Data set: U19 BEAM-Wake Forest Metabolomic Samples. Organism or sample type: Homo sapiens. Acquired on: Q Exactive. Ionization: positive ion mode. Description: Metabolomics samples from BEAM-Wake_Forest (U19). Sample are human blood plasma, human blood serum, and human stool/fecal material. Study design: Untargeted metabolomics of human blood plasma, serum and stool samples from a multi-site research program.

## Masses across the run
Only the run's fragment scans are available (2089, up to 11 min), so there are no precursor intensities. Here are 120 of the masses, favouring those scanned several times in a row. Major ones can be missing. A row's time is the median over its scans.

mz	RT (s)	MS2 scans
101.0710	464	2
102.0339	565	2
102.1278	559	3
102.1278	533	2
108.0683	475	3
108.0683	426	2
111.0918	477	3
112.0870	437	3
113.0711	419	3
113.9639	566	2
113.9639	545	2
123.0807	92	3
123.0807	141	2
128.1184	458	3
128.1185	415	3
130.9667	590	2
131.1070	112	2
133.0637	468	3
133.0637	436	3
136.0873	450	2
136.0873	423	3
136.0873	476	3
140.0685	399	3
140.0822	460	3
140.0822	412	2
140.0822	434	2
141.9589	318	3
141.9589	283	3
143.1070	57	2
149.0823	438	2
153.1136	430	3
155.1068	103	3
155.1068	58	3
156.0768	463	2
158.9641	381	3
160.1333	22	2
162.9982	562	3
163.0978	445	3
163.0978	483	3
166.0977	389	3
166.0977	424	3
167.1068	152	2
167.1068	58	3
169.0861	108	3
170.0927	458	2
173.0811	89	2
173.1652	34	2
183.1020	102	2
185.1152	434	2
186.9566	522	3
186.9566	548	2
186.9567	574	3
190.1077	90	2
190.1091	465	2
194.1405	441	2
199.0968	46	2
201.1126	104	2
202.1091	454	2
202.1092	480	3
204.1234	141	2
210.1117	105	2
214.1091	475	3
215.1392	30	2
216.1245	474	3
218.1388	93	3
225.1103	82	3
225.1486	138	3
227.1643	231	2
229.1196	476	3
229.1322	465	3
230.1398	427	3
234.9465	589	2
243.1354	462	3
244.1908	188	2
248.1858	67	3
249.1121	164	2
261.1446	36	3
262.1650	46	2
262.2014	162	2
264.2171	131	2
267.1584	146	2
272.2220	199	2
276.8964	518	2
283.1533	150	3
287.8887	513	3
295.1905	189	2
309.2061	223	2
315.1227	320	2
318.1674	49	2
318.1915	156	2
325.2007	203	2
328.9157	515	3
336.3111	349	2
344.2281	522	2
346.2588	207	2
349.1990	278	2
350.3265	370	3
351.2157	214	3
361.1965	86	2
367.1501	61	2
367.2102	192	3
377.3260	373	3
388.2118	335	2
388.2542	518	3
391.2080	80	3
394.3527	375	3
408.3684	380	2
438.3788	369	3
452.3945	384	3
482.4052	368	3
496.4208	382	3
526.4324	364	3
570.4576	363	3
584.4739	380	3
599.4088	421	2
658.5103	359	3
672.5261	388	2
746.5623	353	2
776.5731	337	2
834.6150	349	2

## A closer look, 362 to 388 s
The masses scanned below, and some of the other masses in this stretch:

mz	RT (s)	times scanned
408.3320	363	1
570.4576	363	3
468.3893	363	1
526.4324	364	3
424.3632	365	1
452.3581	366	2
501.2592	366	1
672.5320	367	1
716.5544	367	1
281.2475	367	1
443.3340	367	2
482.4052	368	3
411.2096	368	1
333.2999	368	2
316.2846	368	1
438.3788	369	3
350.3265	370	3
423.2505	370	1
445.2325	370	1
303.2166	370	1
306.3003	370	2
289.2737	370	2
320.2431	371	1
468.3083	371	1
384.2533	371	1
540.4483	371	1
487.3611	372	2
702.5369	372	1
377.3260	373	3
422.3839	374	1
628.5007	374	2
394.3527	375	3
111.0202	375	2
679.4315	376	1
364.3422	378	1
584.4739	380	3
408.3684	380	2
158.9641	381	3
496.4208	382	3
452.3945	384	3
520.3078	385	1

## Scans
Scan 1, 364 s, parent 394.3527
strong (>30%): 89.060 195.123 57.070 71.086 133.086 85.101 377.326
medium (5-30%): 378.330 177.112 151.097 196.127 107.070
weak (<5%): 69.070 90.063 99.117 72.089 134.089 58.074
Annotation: Ion C21H48NO5+, likely [M+NH4]+ of C21H44O5; structure open.
Peak formulas, by exact mass:
57.070 C4H9+
69.070 C5H9+
71.086 C5H11+
85.101 C6H13+
107.070 C4H11O3+
151.097 C6H15O4+
195.123 C8H19O5+
377.326 C21H45O5+ (NH3 lost)

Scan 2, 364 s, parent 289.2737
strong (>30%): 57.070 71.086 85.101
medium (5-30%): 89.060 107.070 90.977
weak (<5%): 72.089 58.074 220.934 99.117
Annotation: Ion C17H37O3+, likely [M+H]+ of C17H36O3; structure open.
Ranked candidates for C17H36O3 [M+H]+:
2-(2-tridecoxyethoxy)ethanol, CCCCCCCCCCCCCOCCOCCO, p=0.27
something else, p=0.73
Peak formulas, by exact mass:
57.070 C4H9+
71.086 C5H11+
85.101 C6H13+
107.070 C4H11O3+

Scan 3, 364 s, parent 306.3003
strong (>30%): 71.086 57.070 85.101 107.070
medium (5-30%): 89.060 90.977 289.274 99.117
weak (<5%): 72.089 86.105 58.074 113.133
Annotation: Appears at about the same time as scan 2, and the two masses fit one molecule, C17H36O3, as [M+H]+ there and [M+NH4]+ here. So this ion is probably C17H40NO3+.
Ranked candidates for C17H36O3 [M+NH4]+:
2-(2-tridecoxyethoxy)ethanol, CCCCCCCCCCCCCOCCOCCO, p=0.16
something else, p=0.84
Peak formulas, by exact mass:
57.070 C4H9+
71.086 C5H11+
85.101 C6H13+
99.117 C7H15+
107.070 C4H11O3+
289.274 C17H37O3+ (NH3 lost)

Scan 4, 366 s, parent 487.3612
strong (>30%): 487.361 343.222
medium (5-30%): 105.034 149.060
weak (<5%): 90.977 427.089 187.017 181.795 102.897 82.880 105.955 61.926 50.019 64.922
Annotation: Composition C25H52NaO7+; not identified further. Another ion of the same compound would help confirm this.

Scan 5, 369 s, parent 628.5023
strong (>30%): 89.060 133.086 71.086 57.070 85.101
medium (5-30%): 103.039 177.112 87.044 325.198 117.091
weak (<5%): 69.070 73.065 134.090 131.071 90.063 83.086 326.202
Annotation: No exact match. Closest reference: Polidocanol, CCCCCCCCCCCCOCCOCCOCCOCCOCCOCCOCCOCCOCCO ([M+NH4]+ 600.4681), shifted by +28.0313 (+C2H4). Formula C32H66O10, [M+NH4]+. Suggests C2H4 more (chain two carbons longer, or two methyls). The formula is firmer than the structure.
Peak formulas, by exact mass:
57.070 C4H9+
69.070 C5H9+
71.086 C5H11+
73.065 C4H9O+
83.086 C6H11+
85.101 C6H13+
87.044 C4H7O2+
89.060 C4H9O2+
117.091 C6H13O2+
131.071 C6H11O3+
133.086 C6H13O3+
177.112 C8H17O4+

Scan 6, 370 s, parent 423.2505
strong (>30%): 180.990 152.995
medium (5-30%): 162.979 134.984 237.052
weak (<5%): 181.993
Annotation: [M+H]+ of C20H39O7P; best candidate, uncertain: dibutyl 2-dibutoxyphosphorylbutanedioate, CCCCOC(=O)CC(C(=O)OCCCC)P(=O)(OCCCC)OCCCC.
Ranked candidates for C20H39O7P [M+H]+:
dibutyl 2-dibutoxyphosphorylbutanedioate, CCCCOC(=O)CC(C(=O)OCCCC)P(=O)(OCCCC)OCCCC, p=0.64
something else, p=0.36
Peak formulas, by exact mass:
134.984 C3H4O4P+
152.995 C3H6O5P+
162.979 C4H4O5P+
180.990 C4H6O6P+
237.052 C8H14O6P+

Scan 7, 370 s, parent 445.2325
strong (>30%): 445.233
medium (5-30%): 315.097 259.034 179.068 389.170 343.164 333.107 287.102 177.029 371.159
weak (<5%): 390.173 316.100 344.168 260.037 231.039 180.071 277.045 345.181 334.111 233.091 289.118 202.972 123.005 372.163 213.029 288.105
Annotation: Comes out with scan 6, and together they fit one molecule, C20H39O7P, as [M+H]+ there and [M+Na]+ here. [M+Na]+ of C20H39O7P; best candidate, uncertain: dibutyl 2-dibutoxyphosphorylbutanedioate, CCCCOC(=O)CC(C(=O)OCCCC)P(=O)(OCCCC)OCCCC.
Ranked candidates for C20H39O7P [M+Na]+:
dibutyl 2-dibutoxyphosphorylbutanedioate, CCCCOC(=O)CC(C(=O)OCCCC)P(=O)(OCCCC)OCCCC, p=0.54
CC(C)COC(=O)CC(C(=O)OCC(C)C)P(=O)(OCC(C)C)OCC(C)C (in silico), p=0.06
something else, p=0.40
Peak formulas, by exact mass:
123.005 C4H4NaO3+
177.029 C4H11NaO4P+
179.068 C8H12NaO3+
202.972 C4H5NaO6P+
231.039 C7H13NaO5P+
233.091 C8H19NaO4P+
259.034 C8H13NaO6P+
277.045 C8H15NaO7P+
287.102 C11H21NaO5P+
289.118 C11H23NaO5P+
315.097 C12H21NaO6P+
333.107 C12H23NaO7P+
343.164 C15H29NaO5P+
345.181 C15H31NaO5P+
371.159 C16H29NaO6P+ (C4H10O lost)
389.170 C16H31NaO7P+ (C4H8 lost)
445.233 C20H39NaO7P+ (precursor)

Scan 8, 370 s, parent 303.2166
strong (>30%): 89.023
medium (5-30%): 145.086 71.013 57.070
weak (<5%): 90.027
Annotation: [M+H]+ of C16H30O5; best candidate, uncertain: dibutyl 2-butoxybutanedioate, CCCCOC(=O)CC(OCCCC)C(=O)OCCCC.
Ranked candidates for C16H30O5 [M+H]+:
dibutyl 2-butoxybutanedioate, CCCCOC(=O)CC(OCCCC)C(=O)OCCCC, p=0.60
bis(2-methylpropyl) 2-(2-methylpropoxy)butanedioate, CC(C)COC(=O)CC(OCC(C)C)C(=O)OCC(C)C, p=0.09
something else, p=0.31
Peak formulas, by exact mass:
57.070 C4H9+
71.013 C3H3O2+
89.023 C3H5O3+
145.086 C7H13O3+

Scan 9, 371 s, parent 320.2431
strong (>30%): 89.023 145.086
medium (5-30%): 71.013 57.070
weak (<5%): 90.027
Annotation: Comes out with scan 8, and together they fit one molecule, C16H30O5, as [M+H]+ there and [M+NH4]+ here. That would make the ion C16H34NO5+.
Peak formulas, by exact mass:
57.070 C4H9+
71.013 C3H3O2+
89.023 C3H5O3+
145.086 C7H13O3+

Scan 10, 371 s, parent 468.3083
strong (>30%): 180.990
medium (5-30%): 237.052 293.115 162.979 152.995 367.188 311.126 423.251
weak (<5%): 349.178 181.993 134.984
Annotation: Ion C22H47NO7P+, likely [M+NH4]+ of C22H43O7P; structure open.
Peak formulas, by exact mass:
152.995 C3H6O5P+
162.979 C4H4O5P+
180.990 C4H6O6P+
237.052 C8H14O6P+
311.126 C12H24O7P+
367.188 C16H32O7P+
423.251 C20H40O7P+ (C2H7N lost)

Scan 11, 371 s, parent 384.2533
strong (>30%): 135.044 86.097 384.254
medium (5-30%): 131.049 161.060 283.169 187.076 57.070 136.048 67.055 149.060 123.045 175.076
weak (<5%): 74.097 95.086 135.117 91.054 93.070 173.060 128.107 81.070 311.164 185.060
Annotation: Level 2: guineensine | C24H33NO3 | [M+H]+ | CC(C)CNC(=O)C=CC=CCCCCCCC=Cc1ccc2c(c1)OCO2 Chain isomers are possible.
Peak formulas, by exact mass:
57.070 C4H9+
67.055 C5H7+
74.097 C4H12N+
81.070 C6H9+
86.097 C5H12N+
91.054 C7H7+
95.086 C7H11+
123.045 C7H7O2+
128.107 C7H14NO+
131.049 C9H7O+
135.044 C8H7O2+
149.060 C9H9O2+
161.060 C10H9O2+
173.060 C11H9O2+
175.076 C11H11O2+
185.060 C12H9O2+
187.076 C12H11O2+
283.169 C19H23O2+
311.164 C20H23O3+ (C4H11N lost)
384.254 C24H34NO3+ (precursor)

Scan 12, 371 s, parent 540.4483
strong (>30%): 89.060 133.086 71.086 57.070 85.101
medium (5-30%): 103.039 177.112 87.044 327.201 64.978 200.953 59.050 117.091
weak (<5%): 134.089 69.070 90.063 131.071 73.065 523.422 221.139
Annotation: Ion C28H62NO8+, likely [M+NH4]+ of C28H58O8; structure open.
Ranked candidates for C28H58O8 [M+NH4]+:
CCCCCCCCCCCCCCOCCOCCOCCOCCOCCOCCOCCO, p=0.48
something else, p=0.52
Peak formulas, by exact mass:
57.070 C4H9+
59.050 C3H7O+
69.070 C5H9+
71.086 C5H11+
85.101 C6H13+
87.044 C4H7O2+
103.039 C4H7O3+
117.091 C6H13O2+
131.071 C6H11O3+
327.201 C14H31O8+

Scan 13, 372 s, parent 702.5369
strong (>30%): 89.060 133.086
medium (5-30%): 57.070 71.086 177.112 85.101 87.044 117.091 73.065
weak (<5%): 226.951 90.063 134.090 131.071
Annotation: Ion C35H76NO12+, likely [M+NH4]+ of C35H72O12; structure open.
Peak formulas, by exact mass:
57.070 C4H9+
71.086 C5H11+
73.065 C4H9O+
85.101 C6H13+
87.044 C4H7O2+
89.060 C4H9O2+
117.091 C6H13O2+
133.086 C6H13O3+
177.112 C8H17O4+

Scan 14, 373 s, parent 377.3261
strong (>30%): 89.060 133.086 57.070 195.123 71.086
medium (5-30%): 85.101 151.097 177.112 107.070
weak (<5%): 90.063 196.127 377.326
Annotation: Comes out with scan 1, and together they fit one molecule, C21H44O5, as [M+NH4]+ there and [M+H]+ here. Tentatively 2-[2-[2-(2-tridecoxyethoxy)ethoxy]ethoxy]ethanol, CCCCCCCCCCCCCOCCOCCOCCOCCO or a related isomer (C21H44O5, [M+H]+). Class: Organooxygen compounds.
Peak formulas, by exact mass:
57.070 C4H9+
71.086 C5H11+
85.101 C6H13+
107.070 C4H11O3+
151.097 C6H15O4+
195.123 C8H19O5+
377.326 C21H45O5+ (precursor)

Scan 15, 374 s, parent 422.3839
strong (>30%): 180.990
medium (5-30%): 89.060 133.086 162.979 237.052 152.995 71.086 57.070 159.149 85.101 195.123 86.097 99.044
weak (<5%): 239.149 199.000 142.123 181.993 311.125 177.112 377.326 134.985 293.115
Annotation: Tentative composition C23H52NO5+. Much of the strong signal is not assigned to this ion.

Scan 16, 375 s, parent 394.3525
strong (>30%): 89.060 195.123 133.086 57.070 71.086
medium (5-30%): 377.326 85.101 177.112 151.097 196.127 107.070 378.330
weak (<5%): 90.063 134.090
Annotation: Comes out with scan 14, and together they fit one molecule, C21H44O5, as [M+H]+ there and [M+NH4]+ here. The ion is then C21H48NO5+.
Peak formulas, by exact mass:
57.070 C4H9+
71.086 C5H11+
85.101 C6H13+
107.070 C4H11O3+
151.097 C6H15O4+
195.123 C8H19O5+
377.326 C21H45O5+ (NH3 lost)

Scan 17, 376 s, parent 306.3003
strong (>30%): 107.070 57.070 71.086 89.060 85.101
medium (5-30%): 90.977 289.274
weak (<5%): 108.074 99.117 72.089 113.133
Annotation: Elutes with scan 2, and the two masses fit one molecule, C17H36O3, as [M+H]+ there and [M+NH4]+ here. So this ion is probably C17H40NO3+.
Ranked candidates for C17H36O3 [M+NH4]+:
2-(2-tridecoxyethoxy)ethanol, CCCCCCCCCCCCCOCCOCCO, p=0.17
something else, p=0.83
Peak formulas, by exact mass:
57.070 C4H9+
71.086 C5H11+
85.101 C6H13+
107.070 C4H11O3+
289.274 C17H37O3+ (NH3 lost)

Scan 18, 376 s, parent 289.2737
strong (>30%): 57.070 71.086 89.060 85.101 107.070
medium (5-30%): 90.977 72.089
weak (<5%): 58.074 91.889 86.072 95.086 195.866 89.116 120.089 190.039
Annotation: Ion C17H37O3+, likely [M+H]+ of C17H36O3; structure open. Class: Organooxygen compounds.
Ranked candidates for C17H36O3 [M+H]+:
2-(2-tridecoxyethoxy)ethanol, CCCCCCCCCCCCCOCCOCCO, p=0.27
something else, p=0.73
Peak formulas, by exact mass:
57.070 C4H9+
71.086 C5H11+
85.101 C6H13+
107.070 C4H11O3+

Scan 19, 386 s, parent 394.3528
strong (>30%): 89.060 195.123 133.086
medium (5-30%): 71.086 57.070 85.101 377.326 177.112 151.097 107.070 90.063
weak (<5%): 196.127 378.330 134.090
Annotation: This mass peaks at the same time as that of scan 14, and together they fit one molecule, C21H44O5, as [M+H]+ there and [M+NH4]+ here. The ion is then C21H48NO5+.
Peak formulas, by exact mass:
57.070 C4H9+
71.086 C5H11+
85.101 C6H13+
107.070 C4H11O3+
151.097 C6H15O4+
195.123 C8H19O5+
377.326 C21H45O5+ (NH3 lost)

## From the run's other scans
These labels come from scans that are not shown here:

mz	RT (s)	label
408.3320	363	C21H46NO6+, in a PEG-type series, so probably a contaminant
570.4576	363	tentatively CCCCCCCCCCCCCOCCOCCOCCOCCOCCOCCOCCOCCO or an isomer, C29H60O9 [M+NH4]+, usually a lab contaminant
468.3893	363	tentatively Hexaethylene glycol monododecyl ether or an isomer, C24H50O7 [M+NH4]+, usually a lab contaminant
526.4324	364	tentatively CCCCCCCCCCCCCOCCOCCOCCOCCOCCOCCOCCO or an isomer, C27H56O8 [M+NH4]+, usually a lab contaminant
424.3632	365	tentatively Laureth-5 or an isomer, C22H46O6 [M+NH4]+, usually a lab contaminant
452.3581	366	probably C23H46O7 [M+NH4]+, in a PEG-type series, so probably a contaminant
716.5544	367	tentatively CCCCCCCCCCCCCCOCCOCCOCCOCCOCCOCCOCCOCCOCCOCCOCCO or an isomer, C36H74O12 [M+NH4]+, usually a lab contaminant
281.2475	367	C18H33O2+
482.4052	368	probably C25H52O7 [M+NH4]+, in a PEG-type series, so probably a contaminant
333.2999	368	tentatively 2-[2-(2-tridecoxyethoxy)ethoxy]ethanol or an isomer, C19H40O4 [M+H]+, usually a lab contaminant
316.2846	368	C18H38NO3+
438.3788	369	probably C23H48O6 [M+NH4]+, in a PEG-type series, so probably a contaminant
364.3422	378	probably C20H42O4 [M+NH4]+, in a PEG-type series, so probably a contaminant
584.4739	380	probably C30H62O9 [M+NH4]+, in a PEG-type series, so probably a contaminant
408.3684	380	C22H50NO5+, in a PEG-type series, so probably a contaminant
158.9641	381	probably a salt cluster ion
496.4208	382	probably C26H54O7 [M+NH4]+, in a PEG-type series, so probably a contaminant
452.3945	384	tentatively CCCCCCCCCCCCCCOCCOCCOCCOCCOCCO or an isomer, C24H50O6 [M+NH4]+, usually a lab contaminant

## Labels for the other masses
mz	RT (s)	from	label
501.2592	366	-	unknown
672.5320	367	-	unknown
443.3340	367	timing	probably [M+Na]+ of the molecule that gives 438.3788 (C23H48O6), in a PEG-type series, so probably a contaminant
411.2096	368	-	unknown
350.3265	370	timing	probably [M+NH4]+ of the molecule that gives 333.2999 (tentatively 2-[2-(2-tridecoxyethoxy)ethoxy]ethanol or an isomer), usually a lab contaminant
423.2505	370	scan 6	tentatively dibutyl 2-dibutoxyphosphorylbutanedioate, C20H39O7P [M+H]+, usually a lab contaminant
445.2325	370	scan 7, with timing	probably [M+Na]+ of the molecule that gives 423.2505 (tentatively dibutyl 2-dibutoxyphosphorylbutanedioate), usually a lab contaminant
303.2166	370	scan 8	tentatively dibutyl 2-butoxybutanedioate, C16H30O5 [M+H]+, usually a lab contaminant
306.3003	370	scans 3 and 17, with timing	probably [M+NH4]+ of the molecule that gives 289.2737 (C17H36O3)
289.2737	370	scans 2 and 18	probably C17H36O3 [M+H]+
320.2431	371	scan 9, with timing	probably [M+NH4]+ of the molecule that gives 303.2166 (tentatively dibutyl 2-butoxybutanedioate), usually a lab contaminant
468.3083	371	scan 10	probably C22H43O7P [M+NH4]+
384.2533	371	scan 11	putatively guineensine or an isomer, C24H33NO3 [M+H]+
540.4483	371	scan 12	probably C28H58O8 [M+NH4]+, in a PEG-type series, so probably a contaminant
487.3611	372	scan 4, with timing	probably [M+Na]+ of the molecule that gives 482.4052 (C25H52O7), in a PEG-type series, so probably a contaminant
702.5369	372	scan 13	probably C35H72O12 [M+NH4]+
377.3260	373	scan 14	tentatively 2-[2-[2-(2-tridecoxyethoxy)ethoxy]ethoxy]ethanol or an isomer, C21H44O5 [M+H]+, usually a lab contaminant
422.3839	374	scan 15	tentatively C23H52NO5+ (the spectrum may be mixed)
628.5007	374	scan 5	probably C32H66O10 [M+NH4]+, in a PEG-type series, so probably a contaminant
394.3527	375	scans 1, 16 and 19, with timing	probably [M+NH4]+ of the molecule that gives 377.3260 (C21H44O5), usually a lab contaminant
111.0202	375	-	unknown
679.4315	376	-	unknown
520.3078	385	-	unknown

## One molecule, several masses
- At 368 s, 2 masses probably come from one molecule, C25H52O7, in a PEG-type series, so probably a contaminant: 482.4052 [M+NH4]+ and 487.3611 [M+Na]+.
- At 368 s, 2 masses probably come from one molecule, tentatively 2-[2-(2-tridecoxyethoxy)ethoxy]ethanol or an isomer (C19H40O4), usually a lab contaminant: 333.2999 [M+H]+ and 350.3265 [M+NH4]+.
- At 369 s, 2 masses probably come from one molecule, C23H48O6, in a PEG-type series, so probably a contaminant: 438.3788 [M+NH4]+ and 443.3340 [M+Na]+.
- At 370 s, 2 masses probably come from one molecule, tentatively dibutyl 2-dibutoxyphosphorylbutanedioate (C20H39O7P), usually a lab contaminant: 423.2505 [M+H]+ and 445.2325 [M+Na]+.
- At 370 s, 2 masses probably come from one molecule, tentatively dibutyl 2-butoxybutanedioate (C16H30O5), usually a lab contaminant: 303.2166 [M+H]+ and 320.2431 [M+NH4]+.
- At 370 s, 2 masses probably come from one molecule, C17H36O3: 289.2737 [M+H]+ and 306.3003 [M+NH4]+.
- At 373 s, 2 masses probably come from one molecule, tentatively 2-[2-[2-(2-tridecoxyethoxy)ethoxy]ethoxy]ethanol or an isomer (C21H44O5), usually a lab contaminant: 377.3260 [M+H]+ and 394.3527 [M+NH4]+.